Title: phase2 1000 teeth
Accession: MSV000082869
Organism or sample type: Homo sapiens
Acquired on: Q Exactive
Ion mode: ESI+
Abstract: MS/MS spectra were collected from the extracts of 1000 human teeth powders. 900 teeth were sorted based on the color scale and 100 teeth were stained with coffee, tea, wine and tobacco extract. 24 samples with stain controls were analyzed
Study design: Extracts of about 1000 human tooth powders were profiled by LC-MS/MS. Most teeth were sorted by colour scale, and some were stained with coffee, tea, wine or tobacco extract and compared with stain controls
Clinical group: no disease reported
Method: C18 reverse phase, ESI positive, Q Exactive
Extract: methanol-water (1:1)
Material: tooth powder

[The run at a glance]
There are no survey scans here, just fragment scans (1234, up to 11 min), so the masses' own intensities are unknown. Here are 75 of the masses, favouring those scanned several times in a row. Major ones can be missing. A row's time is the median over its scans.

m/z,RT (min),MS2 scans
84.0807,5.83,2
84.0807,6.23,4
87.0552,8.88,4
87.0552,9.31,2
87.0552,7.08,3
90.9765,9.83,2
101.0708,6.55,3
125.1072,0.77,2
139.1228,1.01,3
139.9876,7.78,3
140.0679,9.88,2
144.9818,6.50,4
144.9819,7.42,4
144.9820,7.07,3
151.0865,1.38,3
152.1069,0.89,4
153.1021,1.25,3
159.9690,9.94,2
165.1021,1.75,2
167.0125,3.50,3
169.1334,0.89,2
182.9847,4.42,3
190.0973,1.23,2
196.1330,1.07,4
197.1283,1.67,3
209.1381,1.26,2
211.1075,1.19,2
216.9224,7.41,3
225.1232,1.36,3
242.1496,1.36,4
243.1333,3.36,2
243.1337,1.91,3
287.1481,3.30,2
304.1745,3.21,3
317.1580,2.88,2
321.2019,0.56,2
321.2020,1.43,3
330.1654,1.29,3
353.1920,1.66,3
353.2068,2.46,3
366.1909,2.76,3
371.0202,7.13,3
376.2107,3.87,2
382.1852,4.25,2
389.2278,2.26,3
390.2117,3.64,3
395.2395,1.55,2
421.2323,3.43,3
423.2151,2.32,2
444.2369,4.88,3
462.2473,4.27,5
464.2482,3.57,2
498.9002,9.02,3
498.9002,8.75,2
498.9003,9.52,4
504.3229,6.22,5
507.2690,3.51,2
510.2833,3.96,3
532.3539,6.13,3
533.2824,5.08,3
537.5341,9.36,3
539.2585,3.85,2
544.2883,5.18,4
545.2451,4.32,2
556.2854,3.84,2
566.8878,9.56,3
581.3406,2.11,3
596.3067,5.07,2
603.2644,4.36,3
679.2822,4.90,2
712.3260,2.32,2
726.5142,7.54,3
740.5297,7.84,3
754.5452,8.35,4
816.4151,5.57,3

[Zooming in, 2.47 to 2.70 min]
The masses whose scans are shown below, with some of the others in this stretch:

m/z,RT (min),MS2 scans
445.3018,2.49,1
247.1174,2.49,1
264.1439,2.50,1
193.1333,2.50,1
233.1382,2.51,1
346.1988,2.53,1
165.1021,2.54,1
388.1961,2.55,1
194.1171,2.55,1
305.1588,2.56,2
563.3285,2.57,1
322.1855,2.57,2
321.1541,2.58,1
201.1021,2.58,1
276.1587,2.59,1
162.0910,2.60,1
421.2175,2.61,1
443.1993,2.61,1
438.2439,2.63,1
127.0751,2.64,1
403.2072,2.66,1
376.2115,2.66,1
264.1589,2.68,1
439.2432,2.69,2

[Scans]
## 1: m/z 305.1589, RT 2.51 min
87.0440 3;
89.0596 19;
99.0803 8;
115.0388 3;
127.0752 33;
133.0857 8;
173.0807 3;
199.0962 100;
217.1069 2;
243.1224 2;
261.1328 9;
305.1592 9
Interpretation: Tentative composition C14H25O7+.
Assigned peaks: m/z 89.0596 C4H9O2+ | m/z 99.0803 C6H11O+ | m/z 127.0752 C7H11O2+ | m/z 133.0857 C6H13O3+ | m/z 199.0962 C10H15O4+ | m/z 261.1328 C12H21O6+ | m/z 305.1592 C14H25O7+ (precursor)

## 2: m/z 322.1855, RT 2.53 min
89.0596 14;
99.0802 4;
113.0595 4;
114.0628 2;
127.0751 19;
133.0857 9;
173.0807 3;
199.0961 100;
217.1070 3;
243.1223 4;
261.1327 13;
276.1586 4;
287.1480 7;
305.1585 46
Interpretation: Likely formula C14H24O7 ([M+NH4]+, ion C14H28NO7+). Some main peaks are unassigned, so the spectrum may be mixed.

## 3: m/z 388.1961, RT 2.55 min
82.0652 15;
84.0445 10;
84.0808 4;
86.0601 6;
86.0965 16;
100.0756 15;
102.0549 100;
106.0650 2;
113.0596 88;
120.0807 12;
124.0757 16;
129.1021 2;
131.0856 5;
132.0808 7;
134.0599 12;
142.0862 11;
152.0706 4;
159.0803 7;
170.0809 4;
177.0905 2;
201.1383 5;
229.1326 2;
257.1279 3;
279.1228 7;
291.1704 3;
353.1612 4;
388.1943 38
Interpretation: Formula candidates: C18H30NO8+, score 0.69. Under C18H30NO8+: assigned ions: 353.1612 C18H25O7+, 279.1228 C15H19O5+, 159.0803 C11H11O+, 152.0706 C8H10NO2+, 131.0856 C10H11+, 113.0596 C6H9O2+.

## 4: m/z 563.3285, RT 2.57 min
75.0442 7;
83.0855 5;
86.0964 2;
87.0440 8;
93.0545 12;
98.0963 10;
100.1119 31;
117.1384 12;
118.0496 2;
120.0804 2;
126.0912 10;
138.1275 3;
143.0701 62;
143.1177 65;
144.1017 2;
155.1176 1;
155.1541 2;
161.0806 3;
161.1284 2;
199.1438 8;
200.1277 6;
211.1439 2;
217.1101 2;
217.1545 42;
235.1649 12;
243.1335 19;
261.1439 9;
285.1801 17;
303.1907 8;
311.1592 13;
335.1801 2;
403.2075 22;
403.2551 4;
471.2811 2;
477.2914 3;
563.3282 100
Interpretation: Low-mass fragments fit 117.1384 C6H17N2+, 100.1119 C6H14N+, 98.0963 C6H12N+, 93.0545 C3H9O3+, 87.0440 C4H7O2+, 83.0855 C6H11+, 75.0442 C3H7O2+. Formula candidates: C30H47N2O8+, score 0.12.

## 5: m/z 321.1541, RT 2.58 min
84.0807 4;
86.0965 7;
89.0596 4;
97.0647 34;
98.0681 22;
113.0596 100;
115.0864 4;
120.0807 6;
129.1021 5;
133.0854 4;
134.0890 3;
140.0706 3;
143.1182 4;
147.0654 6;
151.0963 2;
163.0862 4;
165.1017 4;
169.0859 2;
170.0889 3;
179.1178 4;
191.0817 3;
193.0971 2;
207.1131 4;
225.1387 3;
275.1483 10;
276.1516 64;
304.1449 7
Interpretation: Tentative composition C14H25O8+.
Assigned peaks: m/z 89.0596 C4H9O2+ | m/z 97.0647 C6H9O+ | m/z 113.0596 C6H9O2+ | m/z 147.0654 C6H11O4+ | m/z 275.1483 C13H23O6+

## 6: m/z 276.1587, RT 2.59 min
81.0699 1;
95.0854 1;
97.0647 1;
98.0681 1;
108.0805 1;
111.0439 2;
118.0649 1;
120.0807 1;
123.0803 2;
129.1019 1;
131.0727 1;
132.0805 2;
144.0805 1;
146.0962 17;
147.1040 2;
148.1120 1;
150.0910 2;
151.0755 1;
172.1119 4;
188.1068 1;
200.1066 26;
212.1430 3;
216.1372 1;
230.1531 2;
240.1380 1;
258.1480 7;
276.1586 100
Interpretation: Likely formula C16H21NO3 ([M+H]+, ion C16H22NO3+).
Assigned peaks: m/z 81.0699 C6H9+ | m/z 95.0854 C7H11+ | m/z 108.0805 C7H10N+ | m/z 111.0439 C6H7O2+ | m/z 120.0807 C8H10N+ | m/z 123.0803 C8H11O+ | m/z 132.0805 C9H10N+ | m/z 144.0805 C10H10N+ | m/z 146.0962 C10H12N+ | m/z 148.1120 C10H14N+ | m/z 150.0910 C9H12NO+ | m/z 172.1119 C12H14N+ | m/z 188.1068 C12H14NO+ | m/z 200.1066 C13H14NO+ | m/z 212.1430 C15H18N+ | m/z 230.1531 C15H20NO+ | m/z 240.1380 C16H18NO+ | m/z 258.1480 C16H20NO2+ | m/z 276.1586 C16H22NO3+ (precursor)

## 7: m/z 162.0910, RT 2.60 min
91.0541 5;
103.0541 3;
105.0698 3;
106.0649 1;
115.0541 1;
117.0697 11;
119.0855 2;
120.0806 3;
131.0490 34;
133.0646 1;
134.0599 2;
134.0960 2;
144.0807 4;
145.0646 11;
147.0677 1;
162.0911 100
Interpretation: [M+H]+ of C10H11NO; best candidate, uncertain: N-methyl-3-phenylprop-2-enamide, CNC(=O)C=Cc1ccccc1.
Assigned peaks: m/z 91.0541 C7H7+ | m/z 103.0541 C8H7+ | m/z 105.0698 C8H9+ | m/z 117.0697 C9H9+ | m/z 119.0855 C9H11+ | m/z 120.0806 C8H10N+ | m/z 131.0490 C9H7O+ | m/z 133.0646 C9H9O+ | m/z 134.0599 C8H8NO+ | m/z 134.0960 C9H12N+ | m/z 144.0807 C10H10N+ | m/z 145.0646 C10H9O+ | m/z 162.0911 C10H12NO+ (precursor)
Possible structures for C10H11NO [M+H]+ (probability): N-methyl-3-phenylprop-2-enamide, CNC(=O)C=Cc1ccccc1: 0.50 | other: 0.50

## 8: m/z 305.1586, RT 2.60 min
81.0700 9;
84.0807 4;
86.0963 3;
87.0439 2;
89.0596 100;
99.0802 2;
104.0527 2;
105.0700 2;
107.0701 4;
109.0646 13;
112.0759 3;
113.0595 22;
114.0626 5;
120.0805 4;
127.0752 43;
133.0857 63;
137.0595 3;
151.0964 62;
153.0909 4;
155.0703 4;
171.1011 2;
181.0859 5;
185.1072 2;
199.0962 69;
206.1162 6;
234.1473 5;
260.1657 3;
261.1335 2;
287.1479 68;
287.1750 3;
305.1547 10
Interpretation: Elutes with scan 2, and the two masses fit one molecule, C14H24O7, as [M+NH4]+ there and [M+H]+ here. That would make the ion C14H25O7+.
Assigned peaks: m/z 81.0700 C6H9+ | m/z 89.0596 C4H9O2+ | m/z 107.0701 C4H11O3+ | m/z 109.0646 C7H9O+ | m/z 113.0595 C6H9O2+ | m/z 127.0752 C7H11O2+ | m/z 133.0857 C6H13O3+ | m/z 151.0964 C6H15O4+ | m/z 153.0909 C9H13O2+ | m/z 199.0962 C10H15O4+ | m/z 287.1479 C14H23O6+

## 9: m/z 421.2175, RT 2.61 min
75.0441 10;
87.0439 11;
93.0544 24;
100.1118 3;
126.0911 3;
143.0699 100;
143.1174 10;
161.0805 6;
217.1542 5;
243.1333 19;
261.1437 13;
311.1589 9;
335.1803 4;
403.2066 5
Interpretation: Formula candidates: C18H33N2O9+, score 0.63. If right, neutral C18H32N2O9, [M+H]+. Under C18H33N2O9+: fragment formulas: 403.2066 C18H31N2O8+, 335.1803 C14H27N2O7+, 311.1589 C15H23N2O5+, 261.1437 C11H21N2O5+, 243.1333 C11H19N2O4+, 217.1542 C10H21N2O3+, 161.0805 C7H13O4+, 143.1174 C7H15N2O+, 143.0699 C7H11O3+, 93.0544 C3H9O3+, 87.0439 C4H7O2+, 75.0441 C3H7O2+.

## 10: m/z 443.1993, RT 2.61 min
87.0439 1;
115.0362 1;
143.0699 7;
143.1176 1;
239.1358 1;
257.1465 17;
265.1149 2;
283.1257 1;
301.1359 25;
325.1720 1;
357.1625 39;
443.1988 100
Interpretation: Not annotated.

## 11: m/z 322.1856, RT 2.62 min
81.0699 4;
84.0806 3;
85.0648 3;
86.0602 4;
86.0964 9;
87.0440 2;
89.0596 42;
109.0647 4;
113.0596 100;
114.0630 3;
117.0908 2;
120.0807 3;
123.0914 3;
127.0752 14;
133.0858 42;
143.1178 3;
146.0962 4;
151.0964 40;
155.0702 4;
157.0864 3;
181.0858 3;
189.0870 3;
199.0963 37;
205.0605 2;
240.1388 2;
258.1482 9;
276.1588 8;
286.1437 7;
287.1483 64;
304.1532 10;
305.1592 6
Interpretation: Likely formula C14H24O7 ([M+NH4]+, ion C14H28NO7+).
Assigned peaks: m/z 81.0699 C6H9+ | m/z 89.0596 C4H9O2+ | m/z 109.0647 C7H9O+ | m/z 113.0596 C6H9O2+ | m/z 127.0752 C7H11O2+ | m/z 133.0858 C6H13O3+ | m/z 151.0964 C6H15O4+ | m/z 287.1483 C14H23O6+ | m/z 305.1592 C14H25O7+

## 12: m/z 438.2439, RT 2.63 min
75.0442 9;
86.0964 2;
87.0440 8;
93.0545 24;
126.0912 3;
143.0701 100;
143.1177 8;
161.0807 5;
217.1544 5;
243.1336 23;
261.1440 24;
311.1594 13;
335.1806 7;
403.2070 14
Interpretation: Neutral losses: H2O + NH3 to 403.2070. Low-mass fragments fit 93.0545 C3H9O3+, 87.0440 C4H7O2+, 75.0442 C3H7O2+.

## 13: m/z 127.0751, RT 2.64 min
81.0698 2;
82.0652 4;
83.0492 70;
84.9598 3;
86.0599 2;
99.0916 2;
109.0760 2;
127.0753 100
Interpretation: Tentative composition C7H11O2+.
Assigned peaks: m/z 83.0492 C5H7O+ | m/z 127.0753 C7H11O2+ (precursor)

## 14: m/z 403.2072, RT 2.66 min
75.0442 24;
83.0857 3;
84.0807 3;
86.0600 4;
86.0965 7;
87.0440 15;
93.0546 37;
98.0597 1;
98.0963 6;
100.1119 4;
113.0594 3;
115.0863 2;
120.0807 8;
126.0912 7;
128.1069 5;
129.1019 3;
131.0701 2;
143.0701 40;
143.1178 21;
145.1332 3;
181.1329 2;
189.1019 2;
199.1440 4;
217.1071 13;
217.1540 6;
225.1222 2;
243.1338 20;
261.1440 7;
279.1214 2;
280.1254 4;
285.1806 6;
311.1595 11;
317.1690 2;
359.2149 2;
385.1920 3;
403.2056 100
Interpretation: Low-mass fragments fit 120.0807 C8H10N+, 100.1119 C6H14N+, 98.0963 C6H12N+, 93.0546 C3H9O3+, 87.0440 C4H7O2+, 86.0965 C5H12N+, 86.0600 C4H8NO+, 84.0807 C5H10N+, 83.0857 C6H11+, 75.0442 C3H7O2+. Commonly read as 120.0807 (phenylalanine immonium), 86.0965 (leucine or isoleucine immonium), though other structures fit. Formula candidates: C18H31N2O8+, score 0.20.

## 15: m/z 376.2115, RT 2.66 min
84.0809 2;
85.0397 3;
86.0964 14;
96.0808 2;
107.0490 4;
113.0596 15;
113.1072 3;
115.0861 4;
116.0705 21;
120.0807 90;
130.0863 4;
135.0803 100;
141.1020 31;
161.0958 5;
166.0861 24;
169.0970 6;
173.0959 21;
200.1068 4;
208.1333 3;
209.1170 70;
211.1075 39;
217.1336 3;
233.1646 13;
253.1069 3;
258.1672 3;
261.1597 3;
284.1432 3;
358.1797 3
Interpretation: [M+H]+ of C21H29NO5, probably CC(C)(c1ccc(OCC(O)CN)cc1)c1ccc(OCC(O)CO)cc1. This scan alone may not settle the call.
Assigned peaks: m/z 86.0964 C5H12N+ | m/z 107.0490 C7H7O+ | m/z 113.0596 C6H9O2+ | m/z 116.0705 C5H10NO2+ | m/z 120.0807 C8H10N+ | m/z 130.0863 C6H12NO2+ | m/z 135.0803 C9H11O+ | m/z 161.0958 C11H13O+ | m/z 166.0861 C9H12NO2+ from *c1ccc(OCC(O)CN)cc1 | m/z 173.0959 C12H13O+ | m/z 209.1170 C12H17O3+ from *C(C)(C)c1ccc(OCC(O)CO)cc1
Possible structures for C21H29NO5 [M+H]+ (probability): CC(C)(c1ccc(OCC(O)CN)cc1)c1ccc(OCC(O)CO)cc1: 0.75 | other: 0.25

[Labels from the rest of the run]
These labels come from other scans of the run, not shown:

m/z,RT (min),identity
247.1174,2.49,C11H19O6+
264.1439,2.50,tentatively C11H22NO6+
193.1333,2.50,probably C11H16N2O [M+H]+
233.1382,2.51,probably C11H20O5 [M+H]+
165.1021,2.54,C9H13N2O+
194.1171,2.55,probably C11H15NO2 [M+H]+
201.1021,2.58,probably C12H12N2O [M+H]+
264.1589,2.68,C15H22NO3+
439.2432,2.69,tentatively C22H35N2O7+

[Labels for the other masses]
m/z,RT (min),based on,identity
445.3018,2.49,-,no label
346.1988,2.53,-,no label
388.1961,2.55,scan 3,no label
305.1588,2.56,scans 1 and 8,probably C14H24O7 [M+H]+
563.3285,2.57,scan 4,no label
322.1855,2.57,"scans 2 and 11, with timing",probably [M+NH4]+ of the molecule that gives 305.1588 (C14H24O7)
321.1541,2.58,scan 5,tentatively C14H25O8+
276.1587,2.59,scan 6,probably C16H21NO3 [M+H]+
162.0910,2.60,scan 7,"tentatively N-methyl-3-phenylprop-2-enamide, C10H11NO [M+H]+"
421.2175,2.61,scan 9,no label
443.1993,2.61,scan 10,no label
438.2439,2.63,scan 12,no label
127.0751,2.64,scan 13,tentatively C7H11O2+
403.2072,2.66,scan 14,no label
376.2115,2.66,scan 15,"likely CC(C)(c1ccc(OCC(O)CN)cc1)c1ccc(OCC(O)CO)cc1, C21H29NO5 [M+H]+, usually a lab contaminant"

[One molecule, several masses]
- At 2.56 min, 2 masses probably come from one molecule, C14H24O7: 305.1588 [M+H]+ and 322.1855 [M+NH4]+.